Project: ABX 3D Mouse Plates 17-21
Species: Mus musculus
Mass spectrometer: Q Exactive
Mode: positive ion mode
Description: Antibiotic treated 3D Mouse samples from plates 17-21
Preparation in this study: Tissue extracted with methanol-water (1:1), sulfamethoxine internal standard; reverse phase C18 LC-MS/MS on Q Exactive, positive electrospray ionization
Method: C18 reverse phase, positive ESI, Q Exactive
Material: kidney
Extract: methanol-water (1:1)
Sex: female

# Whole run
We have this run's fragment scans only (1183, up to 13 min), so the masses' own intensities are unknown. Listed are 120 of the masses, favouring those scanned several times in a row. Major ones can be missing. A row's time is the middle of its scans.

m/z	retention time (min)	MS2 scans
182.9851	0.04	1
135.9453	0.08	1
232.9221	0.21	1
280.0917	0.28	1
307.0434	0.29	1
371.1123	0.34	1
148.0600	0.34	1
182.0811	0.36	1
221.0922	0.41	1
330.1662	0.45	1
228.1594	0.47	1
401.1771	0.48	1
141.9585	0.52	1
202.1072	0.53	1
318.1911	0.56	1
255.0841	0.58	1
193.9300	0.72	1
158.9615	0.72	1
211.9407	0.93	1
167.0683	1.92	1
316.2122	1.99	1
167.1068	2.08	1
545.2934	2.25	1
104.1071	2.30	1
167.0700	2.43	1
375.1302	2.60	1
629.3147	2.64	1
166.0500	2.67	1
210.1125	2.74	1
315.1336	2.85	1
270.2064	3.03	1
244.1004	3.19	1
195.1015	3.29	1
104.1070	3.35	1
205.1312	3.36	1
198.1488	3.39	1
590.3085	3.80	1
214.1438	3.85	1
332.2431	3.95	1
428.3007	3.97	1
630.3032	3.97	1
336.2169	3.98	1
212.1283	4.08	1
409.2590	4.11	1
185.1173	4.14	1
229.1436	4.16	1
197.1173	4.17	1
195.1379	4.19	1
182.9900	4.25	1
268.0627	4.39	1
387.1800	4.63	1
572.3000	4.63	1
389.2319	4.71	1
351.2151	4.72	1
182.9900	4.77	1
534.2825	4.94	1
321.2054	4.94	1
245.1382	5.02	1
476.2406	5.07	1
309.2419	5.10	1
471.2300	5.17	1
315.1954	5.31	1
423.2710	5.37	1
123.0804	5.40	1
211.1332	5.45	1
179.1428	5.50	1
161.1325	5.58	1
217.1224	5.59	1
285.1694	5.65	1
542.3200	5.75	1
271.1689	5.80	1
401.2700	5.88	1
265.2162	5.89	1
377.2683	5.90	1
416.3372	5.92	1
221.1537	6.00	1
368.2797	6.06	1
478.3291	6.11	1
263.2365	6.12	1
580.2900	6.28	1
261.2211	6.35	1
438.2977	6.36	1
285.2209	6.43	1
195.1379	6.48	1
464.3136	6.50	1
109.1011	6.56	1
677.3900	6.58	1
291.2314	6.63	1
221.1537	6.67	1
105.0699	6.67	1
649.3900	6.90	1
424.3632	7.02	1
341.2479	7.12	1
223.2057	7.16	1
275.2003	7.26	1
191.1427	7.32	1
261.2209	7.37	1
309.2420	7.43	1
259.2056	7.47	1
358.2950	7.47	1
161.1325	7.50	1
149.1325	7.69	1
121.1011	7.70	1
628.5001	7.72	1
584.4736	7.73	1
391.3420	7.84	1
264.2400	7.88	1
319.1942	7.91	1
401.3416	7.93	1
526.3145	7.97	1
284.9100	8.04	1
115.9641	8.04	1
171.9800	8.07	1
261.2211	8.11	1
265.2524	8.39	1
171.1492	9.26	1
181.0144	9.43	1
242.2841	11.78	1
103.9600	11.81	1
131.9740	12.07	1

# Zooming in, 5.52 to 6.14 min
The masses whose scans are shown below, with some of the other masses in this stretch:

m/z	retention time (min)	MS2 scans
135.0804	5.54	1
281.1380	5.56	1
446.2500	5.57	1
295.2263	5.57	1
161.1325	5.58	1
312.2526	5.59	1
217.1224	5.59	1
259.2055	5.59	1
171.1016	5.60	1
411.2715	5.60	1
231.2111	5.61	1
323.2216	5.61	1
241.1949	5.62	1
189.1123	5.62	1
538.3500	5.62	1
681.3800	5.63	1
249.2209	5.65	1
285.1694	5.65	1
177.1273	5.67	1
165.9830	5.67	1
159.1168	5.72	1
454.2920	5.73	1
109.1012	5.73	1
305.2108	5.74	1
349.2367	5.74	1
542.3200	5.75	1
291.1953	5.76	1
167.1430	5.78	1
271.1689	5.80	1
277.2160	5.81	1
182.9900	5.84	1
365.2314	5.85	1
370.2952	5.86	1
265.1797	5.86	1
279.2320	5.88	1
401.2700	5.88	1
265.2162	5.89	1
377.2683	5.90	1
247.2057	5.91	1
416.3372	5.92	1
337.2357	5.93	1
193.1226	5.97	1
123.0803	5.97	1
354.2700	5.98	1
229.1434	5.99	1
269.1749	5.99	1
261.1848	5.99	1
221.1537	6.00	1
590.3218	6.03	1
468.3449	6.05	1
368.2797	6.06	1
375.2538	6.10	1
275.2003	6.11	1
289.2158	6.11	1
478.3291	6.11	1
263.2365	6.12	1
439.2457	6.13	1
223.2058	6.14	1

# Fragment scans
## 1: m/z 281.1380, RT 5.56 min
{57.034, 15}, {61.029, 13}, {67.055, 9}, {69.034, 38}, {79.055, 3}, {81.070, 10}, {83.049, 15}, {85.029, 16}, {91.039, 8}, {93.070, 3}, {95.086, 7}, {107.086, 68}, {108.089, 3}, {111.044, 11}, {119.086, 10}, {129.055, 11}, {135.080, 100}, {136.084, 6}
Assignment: Composition C15H21O5+; not identified further.
Peaks: 135.080 C9H11O+; 129.055 C6H9O3+; 119.086 C9H11+; 111.044 C6H7O2+; 107.086 C8H11+; 95.086 C7H11+; 91.039 C3H7O3+; 85.029 C4H5O2+; 83.049 C5H7O+; 81.070 C6H9+; 69.034 C4H5O+; 67.055 C5H7+; 61.029 C2H5O2+; 57.034 C3H5O+
Ranked candidates for C15H22O6 [M+H-H2O]+: Cc1ccc(C2OC(CO)C(O)C(C(O)CO)O2)cc1C: 0.27; Cc1ccc(C2OCC(O)C(C(O)C(O)CO)O2)cc1C: 0.09; Cc1ccc(C2OCC(O)C(C(O)C(O)CO)O2)c(C)c1: 0.07; something else: 0.57

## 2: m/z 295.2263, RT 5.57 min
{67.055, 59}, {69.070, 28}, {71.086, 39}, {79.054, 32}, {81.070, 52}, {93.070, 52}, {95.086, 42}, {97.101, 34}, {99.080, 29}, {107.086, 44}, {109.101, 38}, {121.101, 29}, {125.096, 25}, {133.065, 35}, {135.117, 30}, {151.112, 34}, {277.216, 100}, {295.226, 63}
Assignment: Composition C18H31O3+; not identified further.
Peaks: 295.226 precursor; 277.216 C18H29O2+ loss of H2O; 151.112 C10H15O+; 135.117 C10H15+; 133.065 C9H9O+; 125.096 C8H13O+; 121.101 C9H13+; 109.101 C8H13+; 107.086 C8H11+; 99.080 C6H11O+; 97.101 C7H13+; 95.086 C7H11+; 93.070 C7H9+; 81.070 C6H9+; 79.054 C6H7+; 71.086 C5H11+; 69.070 C5H9+; 67.055 C5H7+

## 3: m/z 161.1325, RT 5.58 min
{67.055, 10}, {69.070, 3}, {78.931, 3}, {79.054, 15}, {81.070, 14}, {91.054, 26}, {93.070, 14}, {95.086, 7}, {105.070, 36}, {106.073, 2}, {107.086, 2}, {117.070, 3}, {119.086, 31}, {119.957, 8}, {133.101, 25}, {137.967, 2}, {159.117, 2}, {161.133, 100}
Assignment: Composition C12H17+; not identified further.
Peaks: 161.133 precursor; 133.101 C10H13+ loss of C2H4; 119.086 C9H11+ loss of C3H6; 117.070 C9H9+ loss of C3H8; 107.086 C8H11+ loss of C4H6; 105.070 C8H9+ loss of C4H8; 95.086 C7H11+ loss of C5H6; 93.070 C7H9+ loss of C5H8; 91.054 C7H7+ loss of C5H10; 81.070 C6H9+ loss of C6H8; 79.054 C6H7+ loss of C6H10; 69.070 C5H9+ loss of C7H8; 67.055 C5H7+ loss of C7H10

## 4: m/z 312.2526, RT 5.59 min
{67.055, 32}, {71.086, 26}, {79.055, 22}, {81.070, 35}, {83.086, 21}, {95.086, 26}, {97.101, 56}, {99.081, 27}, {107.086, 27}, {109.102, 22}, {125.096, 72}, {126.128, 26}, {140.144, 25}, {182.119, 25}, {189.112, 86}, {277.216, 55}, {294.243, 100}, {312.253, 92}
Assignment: Composition C18H34NO3+; not identified further.
Peaks: 312.253 precursor; 294.243 C18H32NO2+ loss of H2O; 277.216 C18H29O2+ loss of H2O + NH3; 182.119 C10H16NO2+; 140.144 C9H18N+; 126.128 C8H16N+; 125.096 C8H13O+; 109.102 C8H13+; 107.086 C8H11+; 99.081 C6H11O+; 97.101 C7H13+; 95.086 C7H11+; 83.086 C6H11+; 81.070 C6H9+; 79.055 C6H7+; 71.086 C5H11+; 67.055 C5H7+

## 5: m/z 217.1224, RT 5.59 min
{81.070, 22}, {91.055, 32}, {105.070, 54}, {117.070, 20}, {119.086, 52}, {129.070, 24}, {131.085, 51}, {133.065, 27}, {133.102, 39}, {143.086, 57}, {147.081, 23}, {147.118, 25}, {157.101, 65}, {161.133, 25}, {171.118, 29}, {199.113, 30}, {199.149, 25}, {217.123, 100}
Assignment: Composition C14H17O2+; not identified further.
Peaks: 217.123 precursor; 199.113 C14H15O+ loss of H2O; 171.118 C13H15+ loss of CH2O2; 161.133 C12H17+ loss of C2O2; 157.101 C12H13+ loss of C2H4O2; 147.118 C11H15+ loss of C3H2O2; 147.081 C10H11O+ loss of C4H6O; 143.086 C11H11+ loss of C3H6O2; 133.102 C10H13+ loss of C4H4O2; 133.065 C9H9O+ loss of C5H8O; 131.085 C10H11+ loss of C4H6O2; 129.070 C10H9+ loss of C4H8O2; 119.086 C9H11+ loss of C5H6O2; 117.070 C9H9+; 105.070 C8H9+; 91.055 C7H7+; 81.070 C6H9+

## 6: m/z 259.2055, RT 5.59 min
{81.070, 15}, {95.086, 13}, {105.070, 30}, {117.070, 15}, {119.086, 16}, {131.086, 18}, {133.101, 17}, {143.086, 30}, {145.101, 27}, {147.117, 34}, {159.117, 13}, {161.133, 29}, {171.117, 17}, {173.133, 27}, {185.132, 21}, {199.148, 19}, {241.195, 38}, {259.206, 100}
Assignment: Composition C18H27O+; not identified further. Likely class: Fatty Acyls.
Peaks: 259.206 precursor; 241.195 C18H25+ loss of H2O; 199.148 C15H19+ loss of C3H8O; 185.132 C14H17+ loss of C4H10O; 173.133 C13H17+ loss of C5H10O; 171.117 C13H15+ loss of C5H12O; 161.133 C12H17+ loss of C6H10O; 159.117 C12H15+; 147.117 C11H15+; 145.101 C11H13+; 143.086 C11H11+; 133.101 C10H13+; 131.086 C10H11+; 119.086 C9H11+; 117.070 C9H9+; 105.070 C8H9+; 95.086 C7H11+; 81.070 C6H9+

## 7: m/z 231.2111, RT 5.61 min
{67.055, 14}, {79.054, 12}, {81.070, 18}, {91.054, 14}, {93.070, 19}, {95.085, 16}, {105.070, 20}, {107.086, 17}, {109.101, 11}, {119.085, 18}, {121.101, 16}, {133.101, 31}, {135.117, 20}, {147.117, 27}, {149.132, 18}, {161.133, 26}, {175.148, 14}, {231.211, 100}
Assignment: Composition C17H27+; not identified further.
Peaks: 231.211 precursor; 175.148 C13H19+ loss of C4H8; 161.133 C12H17+ loss of C5H10; 149.132 C11H17+ loss of C6H10; 147.117 C11H15+ loss of C6H12; 135.117 C10H15+ loss of C7H12; 133.101 C10H13+ loss of C7H14; 121.101 C9H13+; 119.085 C9H11+; 109.101 C8H13+; 107.086 C8H11+; 105.070 C8H9+; 95.085 C7H11+; 93.070 C7H9+; 91.054 C7H7+; 81.070 C6H9+; 79.054 C6H7+; 67.055 C5H7+

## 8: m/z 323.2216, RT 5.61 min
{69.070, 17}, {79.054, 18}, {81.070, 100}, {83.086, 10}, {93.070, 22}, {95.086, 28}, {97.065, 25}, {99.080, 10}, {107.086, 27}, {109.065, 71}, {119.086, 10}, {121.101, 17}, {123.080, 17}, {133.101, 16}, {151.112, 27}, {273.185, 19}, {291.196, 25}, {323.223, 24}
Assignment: Composition C19H31O4+; not identified further.
Peaks: 323.223 precursor; 291.196 C18H27O3+ loss of CH4O; 273.185 C18H25O2+; 151.112 C10H15O+; 133.101 C10H13+; 123.080 C8H11O+; 121.101 C9H13+; 119.086 C9H11+; 109.065 C7H9O+; 107.086 C8H11+; 99.080 C6H11O+; 97.065 C6H9O+; 95.086 C7H11+; 93.070 C7H9+; 83.086 C6H11+; 81.070 C6H9+; 79.054 C6H7+; 69.070 C5H9+

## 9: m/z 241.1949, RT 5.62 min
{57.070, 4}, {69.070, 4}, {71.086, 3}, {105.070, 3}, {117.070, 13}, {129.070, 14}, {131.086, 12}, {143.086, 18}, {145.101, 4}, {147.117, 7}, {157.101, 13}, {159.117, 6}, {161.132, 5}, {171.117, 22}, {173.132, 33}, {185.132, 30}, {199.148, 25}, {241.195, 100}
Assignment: Composition C18H25+; not identified further.
Peaks: 241.195 precursor; 199.148 C15H19+ loss of C3H6; 185.132 C14H17+ loss of C4H8; 173.132 C13H17+ loss of C5H8; 171.117 C13H15+ loss of C5H10; 161.132 C12H17+ loss of C6H8; 159.117 C12H15+ loss of C6H10; 157.101 C12H13+ loss of C6H12; 147.117 C11H15+ loss of C7H10; 145.101 C11H13+ loss of C7H12; 143.086 C11H11+ loss of C7H14; 131.086 C10H11+; 129.070 C10H9+; 117.070 C9H9+; 105.070 C8H9+; 71.086 C5H11+; 69.070 C5H9+; 57.070 C4H9+

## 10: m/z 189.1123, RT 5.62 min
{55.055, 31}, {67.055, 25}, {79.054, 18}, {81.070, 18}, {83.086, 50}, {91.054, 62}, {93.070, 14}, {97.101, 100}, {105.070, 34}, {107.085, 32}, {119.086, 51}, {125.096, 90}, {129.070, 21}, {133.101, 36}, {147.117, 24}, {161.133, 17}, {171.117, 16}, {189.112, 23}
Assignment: Composition C9H17O4+; not identified further. Another ion of the same compound would help confirm this.
Peaks: 189.112 precursor; 125.096 C8H13O+ loss of CH2O2 + H2O; 107.085 C8H11+; 105.070 C8H9+; 97.101 C7H13+ loss of C2H4O4; 93.070 C7H9+; 91.054 C7H7+; 83.086 C6H11+; 81.070 C6H9+; 79.054 C6H7+; 67.055 C5H7+; 55.055 C4H7+

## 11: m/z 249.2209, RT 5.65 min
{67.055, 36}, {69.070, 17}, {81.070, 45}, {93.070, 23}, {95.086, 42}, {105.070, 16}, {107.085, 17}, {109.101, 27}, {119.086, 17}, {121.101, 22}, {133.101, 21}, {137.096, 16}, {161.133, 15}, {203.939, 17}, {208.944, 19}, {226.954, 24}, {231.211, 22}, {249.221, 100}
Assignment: Composition C17H29O+; not identified further.
Peaks: 249.221 precursor; 231.211 C17H27+ loss of H2O; 161.133 C12H17+ loss of C5H12O; 137.096 C9H13O+; 133.101 C10H13+; 121.101 C9H13+; 119.086 C9H11+; 109.101 C8H13+; 107.085 C8H11+; 105.070 C8H9+; 95.086 C7H11+; 93.070 C7H9+; 81.070 C6H9+; 69.070 C5H9+; 67.055 C5H7+

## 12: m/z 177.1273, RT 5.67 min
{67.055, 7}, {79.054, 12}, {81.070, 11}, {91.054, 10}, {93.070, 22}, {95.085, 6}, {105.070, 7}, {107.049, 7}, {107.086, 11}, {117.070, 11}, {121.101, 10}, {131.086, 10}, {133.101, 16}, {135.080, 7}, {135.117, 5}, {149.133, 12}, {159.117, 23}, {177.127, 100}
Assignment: Composition C12H17O+; not identified further.
Peaks: 177.127 precursor; 159.117 C12H15+ loss of H2O; 149.133 C11H17+ loss of CO; 135.117 C10H15+ loss of C2H2O; 135.080 C9H11O+ loss of C3H6; 133.101 C10H13+ loss of C2H4O; 131.086 C10H11+ loss of C2H6O; 121.101 C9H13+ loss of C3H4O; 117.070 C9H9+ loss of C3H8O; 107.086 C8H11+ loss of C4H6O; 107.049 C7H7O+ loss of C5H10; 105.070 C8H9+ loss of C4H8O; 95.085 C7H11+ loss of C5H6O; 93.070 C7H9+ loss of C5H8O; 91.054 C7H7+ loss of C5H10O; 81.070 C6H9+ loss of C6H8O; 79.054 C6H7+ loss of C6H10O; 67.055 C5H7+

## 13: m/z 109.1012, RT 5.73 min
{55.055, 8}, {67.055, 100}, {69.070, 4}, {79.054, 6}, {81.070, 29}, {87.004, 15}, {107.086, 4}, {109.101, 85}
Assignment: Composition C8H13+; not identified further.
Peaks: 109.101 precursor; 81.070 C6H9+ loss of C2H4; 79.054 C6H7+ loss of C2H6; 67.055 C5H7+ loss of C3H6; 55.055 C4H7+ loss of C4H6

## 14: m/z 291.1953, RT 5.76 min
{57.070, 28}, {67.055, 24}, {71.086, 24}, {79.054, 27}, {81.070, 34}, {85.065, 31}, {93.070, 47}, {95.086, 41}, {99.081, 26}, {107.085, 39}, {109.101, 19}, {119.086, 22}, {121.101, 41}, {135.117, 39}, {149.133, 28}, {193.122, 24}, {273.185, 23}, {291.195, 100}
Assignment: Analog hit: FA 18:3;O | [M+H-H2O]+ | delta +13.9793 | +O -H2. Ion formula C18H27O3+. Probably CH2 oxidized to a carbonyl; the site is not known. Treat the relationship as a lead only.
Peaks: 291.195 precursor; 273.185 C18H25O2+ loss of H2O; 193.122 C12H17O2+ loss of C6H10O; 149.133 C11H17+; 135.117 C10H15+; 121.101 C9H13+; 119.086 C9H11+; 109.101 C8H13+; 107.085 C8H11+; 99.081 C6H11O+; 95.086 C7H11+; 93.070 C7H9+; 85.065 C5H9O+; 81.070 C6H9+; 79.054 C6H7+; 71.086 C5H11+; 67.055 C5H7+; 57.070 C4H9+

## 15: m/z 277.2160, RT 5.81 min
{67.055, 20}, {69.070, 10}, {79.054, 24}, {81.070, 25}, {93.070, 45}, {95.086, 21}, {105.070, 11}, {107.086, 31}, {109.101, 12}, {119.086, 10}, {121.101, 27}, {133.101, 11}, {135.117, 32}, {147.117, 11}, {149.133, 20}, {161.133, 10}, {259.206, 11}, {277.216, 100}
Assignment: Composition C18H29O2+; not identified further.
Peaks: 277.216 precursor; 259.206 C18H27O+ loss of H2O; 161.133 C12H17+; 149.133 C11H17+; 147.117 C11H15+; 135.117 C10H15+; 133.101 C10H13+; 121.101 C9H13+; 119.086 C9H11+; 109.101 C8H13+; 107.086 C8H11+; 105.070 C8H9+; 95.086 C7H11+; 93.070 C7H9+; 81.070 C6H9+; 79.054 C6H7+; 69.070 C5H9+; 67.055 C5H7+

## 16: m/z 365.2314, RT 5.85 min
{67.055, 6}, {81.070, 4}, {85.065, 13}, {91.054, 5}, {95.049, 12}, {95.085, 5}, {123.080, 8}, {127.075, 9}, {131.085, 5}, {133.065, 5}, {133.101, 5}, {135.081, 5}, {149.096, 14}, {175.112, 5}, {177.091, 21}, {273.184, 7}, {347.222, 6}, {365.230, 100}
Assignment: Tentative composition C21H33O5+. Another ion of the same compound would help confirm this.
Peaks: 365.230 precursor; 347.222 C21H31O4+ loss of H2O; 273.184 C18H25O2+ loss of C3H8O3; 177.091 C11H13O2+; 175.112 C12H15O+; 149.096 C10H13O+; 135.081 C9H11O+; 133.101 C10H13+; 133.065 C9H9O+; 131.085 C10H11+; 127.075 C7H11O2+; 123.080 C8H11O+; 95.085 C7H11+; 95.049 C6H7O+; 91.054 C7H7+; 85.065 C5H9O+; 81.070 C6H9+; 67.055 C5H7+

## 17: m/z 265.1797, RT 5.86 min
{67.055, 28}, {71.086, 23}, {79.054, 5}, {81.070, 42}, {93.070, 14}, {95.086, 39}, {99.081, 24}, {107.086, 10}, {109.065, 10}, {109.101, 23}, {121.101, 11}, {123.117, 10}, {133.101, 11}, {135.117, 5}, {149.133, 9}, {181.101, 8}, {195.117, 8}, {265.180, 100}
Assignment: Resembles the [M+H]+ spectrum of FA 18:3;O (m/z 295.2268); the precursor differs by -C2H6. So [M+H]+ of C16H24O3. The link is tentative.
Peaks: 265.180 precursor; 149.133 C11H17+; 135.117 C10H15+; 133.101 C10H13+; 123.117 C9H15+; 121.101 C9H13+; 109.101 C8H13+; 107.086 C8H11+; 99.081 C6H11O+; 95.086 C7H11+; 93.070 C7H9+; 81.070 C6H9+; 79.054 C6H7+; 71.086 C5H11+; 67.055 C5H7+

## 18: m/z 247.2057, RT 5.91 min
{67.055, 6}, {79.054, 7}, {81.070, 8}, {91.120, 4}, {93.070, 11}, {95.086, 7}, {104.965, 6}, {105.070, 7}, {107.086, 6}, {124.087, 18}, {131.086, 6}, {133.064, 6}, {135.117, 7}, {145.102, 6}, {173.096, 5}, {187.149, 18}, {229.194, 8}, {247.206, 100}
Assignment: Composition C17H27O+; not identified further.
Peaks: 247.206 precursor; 187.149 C14H19+ loss of C3H8O; 145.102 C11H13+; 135.117 C10H15+; 133.064 C9H9O+; 131.086 C10H11+; 107.086 C8H11+; 105.070 C8H9+; 95.086 C7H11+; 93.070 C7H9+; 81.070 C6H9+; 79.054 C6H7+; 67.055 C5H7+

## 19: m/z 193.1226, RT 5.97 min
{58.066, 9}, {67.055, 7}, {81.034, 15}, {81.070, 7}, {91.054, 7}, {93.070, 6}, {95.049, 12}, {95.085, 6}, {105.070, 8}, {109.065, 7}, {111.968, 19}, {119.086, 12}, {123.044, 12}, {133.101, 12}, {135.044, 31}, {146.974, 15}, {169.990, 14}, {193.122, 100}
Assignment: Composition C12H17O2+; not identified further.
Peaks: 193.122 precursor; 135.044 C8H7O2+ loss of C4H10; 133.101 C10H13+ loss of C2H4O2; 123.044 C7H7O2+ loss of C5H10; 119.086 C9H11+ loss of C3H6O2; 109.065 C7H9O+ loss of C5H8O; 105.070 C8H9+ loss of C4H8O2; 95.085 C7H11+ loss of C5H6O2; 95.049 C6H7O+ loss of C6H10O; 93.070 C7H9+; 91.054 C7H7+; 81.070 C6H9+; 81.034 C5H5O+; 67.055 C5H7+
Ranked candidates for C12H18O3 [M+H-H2O]+: 2-furan-octanoic acid, O=C(O)CCCCCCCc1ccco1: 0.46; Jasmonic acid, CCC=CCC1C(=O)CCC1CC(=O)O: 0.05; something else: 0.49

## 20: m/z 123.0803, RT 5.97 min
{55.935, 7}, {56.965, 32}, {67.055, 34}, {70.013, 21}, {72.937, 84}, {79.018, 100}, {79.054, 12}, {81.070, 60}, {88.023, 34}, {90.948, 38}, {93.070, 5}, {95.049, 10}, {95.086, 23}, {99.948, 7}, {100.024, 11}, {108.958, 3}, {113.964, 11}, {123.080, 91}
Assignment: C8H11O+; most likely C8H10O as [M+H]+. No structure assigned.
Peaks: 123.080 precursor; 95.086 C7H11+ loss of CO; 95.049 C6H7O+ loss of C2H4; 93.070 C7H9+ loss of CH2O; 81.070 C6H9+ loss of C2H2O; 79.054 C6H7+ loss of C2H4O; 79.018 C5H3O+ loss of C3H8; 67.055 C5H7+ loss of C3H4O

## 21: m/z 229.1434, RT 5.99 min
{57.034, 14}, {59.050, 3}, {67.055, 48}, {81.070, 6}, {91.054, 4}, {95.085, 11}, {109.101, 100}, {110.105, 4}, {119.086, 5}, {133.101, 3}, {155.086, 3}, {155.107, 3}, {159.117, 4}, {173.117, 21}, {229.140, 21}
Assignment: C12H21O4+; most likely C12H20O4 as [M+H]+. No structure assigned.
Peaks: 173.117 C9H17O3+ loss of C3H4O; 119.086 C9H11+; 109.101 C8H13+; 95.085 C7H11+; 81.070 C6H9+; 67.055 C5H7+; 57.034 C3H5O+

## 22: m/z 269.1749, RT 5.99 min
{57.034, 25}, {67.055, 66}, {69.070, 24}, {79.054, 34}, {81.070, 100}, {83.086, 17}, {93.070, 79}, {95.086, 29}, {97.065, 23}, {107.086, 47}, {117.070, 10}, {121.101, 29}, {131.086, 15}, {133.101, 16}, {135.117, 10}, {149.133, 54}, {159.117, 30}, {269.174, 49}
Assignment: Composition C15H25O4+; not identified further.
Peaks: 269.174 precursor; 159.117 C12H15+; 149.133 C11H17+; 135.117 C10H15+; 133.101 C10H13+; 131.086 C10H11+; 121.101 C9H13+; 117.070 C9H9+; 107.086 C8H11+; 97.065 C6H9O+; 95.086 C7H11+; 93.070 C7H9+; 83.086 C6H11+; 81.070 C6H9+; 79.054 C6H7+; 69.070 C5H9+; 67.055 C5H7+; 57.034 C3H5O+

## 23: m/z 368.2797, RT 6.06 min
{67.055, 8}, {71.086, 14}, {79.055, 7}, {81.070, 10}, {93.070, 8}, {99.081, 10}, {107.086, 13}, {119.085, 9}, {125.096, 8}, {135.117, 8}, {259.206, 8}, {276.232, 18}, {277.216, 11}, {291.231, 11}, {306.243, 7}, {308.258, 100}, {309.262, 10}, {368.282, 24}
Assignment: Composition C21H38NO4+; not identified further.
Peaks: 368.282 precursor; 308.258 C19H34NO2+ loss of C2H4O2; 306.243 C19H32NO2+ loss of C2H6O2; 291.231 C19H31O2+ loss of C2H7NO2; 277.216 C18H29O2+ loss of C3H9NO2; 276.232 C18H30NO+ loss of C3H8O3; 259.206 C18H27O+; 135.117 C10H15+; 125.096 C8H13O+; 119.085 C9H11+; 107.086 C8H11+; 99.081 C6H11O+; 93.070 C7H9+; 81.070 C6H9+; 79.055 C6H7+; 71.086 C5H11+; 67.055 C5H7+

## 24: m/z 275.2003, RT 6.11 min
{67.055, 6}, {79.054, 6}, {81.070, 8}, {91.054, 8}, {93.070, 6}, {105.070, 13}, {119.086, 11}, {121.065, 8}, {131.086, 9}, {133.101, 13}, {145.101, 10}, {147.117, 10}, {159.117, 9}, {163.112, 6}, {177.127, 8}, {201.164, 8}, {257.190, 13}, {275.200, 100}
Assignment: Composition C18H27O2+; not identified further. Likely class: Fatty Acyls.
Peaks: 275.200 precursor; 257.190 C18H25O+ loss of H2O; 201.164 C15H21+ loss of C3H6O2; 177.127 C12H17O+ loss of C6H10O; 163.112 C11H15O+; 159.117 C12H15+; 147.117 C11H15+; 145.101 C11H13+; 133.101 C10H13+; 131.086 C10H11+; 121.065 C8H9O+; 119.086 C9H11+; 105.070 C8H9+; 93.070 C7H9+; 91.054 C7H7+; 81.070 C6H9+; 79.054 C6H7+; 67.055 C5H7+

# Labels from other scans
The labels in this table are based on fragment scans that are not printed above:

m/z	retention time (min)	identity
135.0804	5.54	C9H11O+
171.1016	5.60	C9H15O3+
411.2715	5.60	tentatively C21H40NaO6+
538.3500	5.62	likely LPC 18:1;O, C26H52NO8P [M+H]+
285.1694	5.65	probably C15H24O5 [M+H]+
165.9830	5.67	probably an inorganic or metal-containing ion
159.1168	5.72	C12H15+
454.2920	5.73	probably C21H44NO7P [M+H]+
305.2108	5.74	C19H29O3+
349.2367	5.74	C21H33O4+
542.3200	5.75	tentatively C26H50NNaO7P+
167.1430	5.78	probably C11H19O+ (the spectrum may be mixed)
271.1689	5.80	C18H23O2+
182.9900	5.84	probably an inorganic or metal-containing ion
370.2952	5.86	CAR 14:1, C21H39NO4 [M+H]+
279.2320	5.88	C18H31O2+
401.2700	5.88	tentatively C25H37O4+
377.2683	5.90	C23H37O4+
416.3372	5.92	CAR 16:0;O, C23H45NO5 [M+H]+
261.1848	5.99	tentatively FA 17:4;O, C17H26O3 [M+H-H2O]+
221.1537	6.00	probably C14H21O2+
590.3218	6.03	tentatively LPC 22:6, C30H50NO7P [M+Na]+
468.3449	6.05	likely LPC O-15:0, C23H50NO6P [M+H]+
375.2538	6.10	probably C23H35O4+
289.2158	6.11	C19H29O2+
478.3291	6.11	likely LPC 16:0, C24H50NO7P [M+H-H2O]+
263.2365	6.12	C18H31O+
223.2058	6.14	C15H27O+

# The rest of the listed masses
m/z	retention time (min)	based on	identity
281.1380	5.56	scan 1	C15H21O5+
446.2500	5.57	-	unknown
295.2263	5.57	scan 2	C18H31O3+
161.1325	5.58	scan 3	C12H17+
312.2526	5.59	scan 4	C18H34NO3+
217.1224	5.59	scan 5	C14H17O2+
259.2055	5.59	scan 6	C18H27O+
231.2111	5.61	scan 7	C17H27+
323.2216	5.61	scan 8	C19H31O4+
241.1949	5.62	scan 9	C18H25+
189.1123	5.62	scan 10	probably C9H17O4+
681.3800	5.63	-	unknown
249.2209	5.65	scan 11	C17H29O+
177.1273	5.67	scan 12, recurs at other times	C12H17O+ (perhaps background, or a peak's tail)
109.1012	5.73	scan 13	C8H13+
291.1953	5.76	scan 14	C18H27O3+
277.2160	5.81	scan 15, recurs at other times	C18H29O2+ (perhaps background, or a peak's tail)
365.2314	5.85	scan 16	tentatively C21H33O5+
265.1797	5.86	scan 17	probably C16H24O3 [M+H]+
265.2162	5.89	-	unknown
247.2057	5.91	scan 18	C17H27O+
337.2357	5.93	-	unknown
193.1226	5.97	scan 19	C12H17O2+
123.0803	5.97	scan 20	probably C8H10O [M+H]+
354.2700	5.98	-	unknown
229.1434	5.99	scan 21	probably C12H20O4 [M+H]+
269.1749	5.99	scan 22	C15H25O4+
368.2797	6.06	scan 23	C21H38NO4+
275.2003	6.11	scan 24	C18H27O2+
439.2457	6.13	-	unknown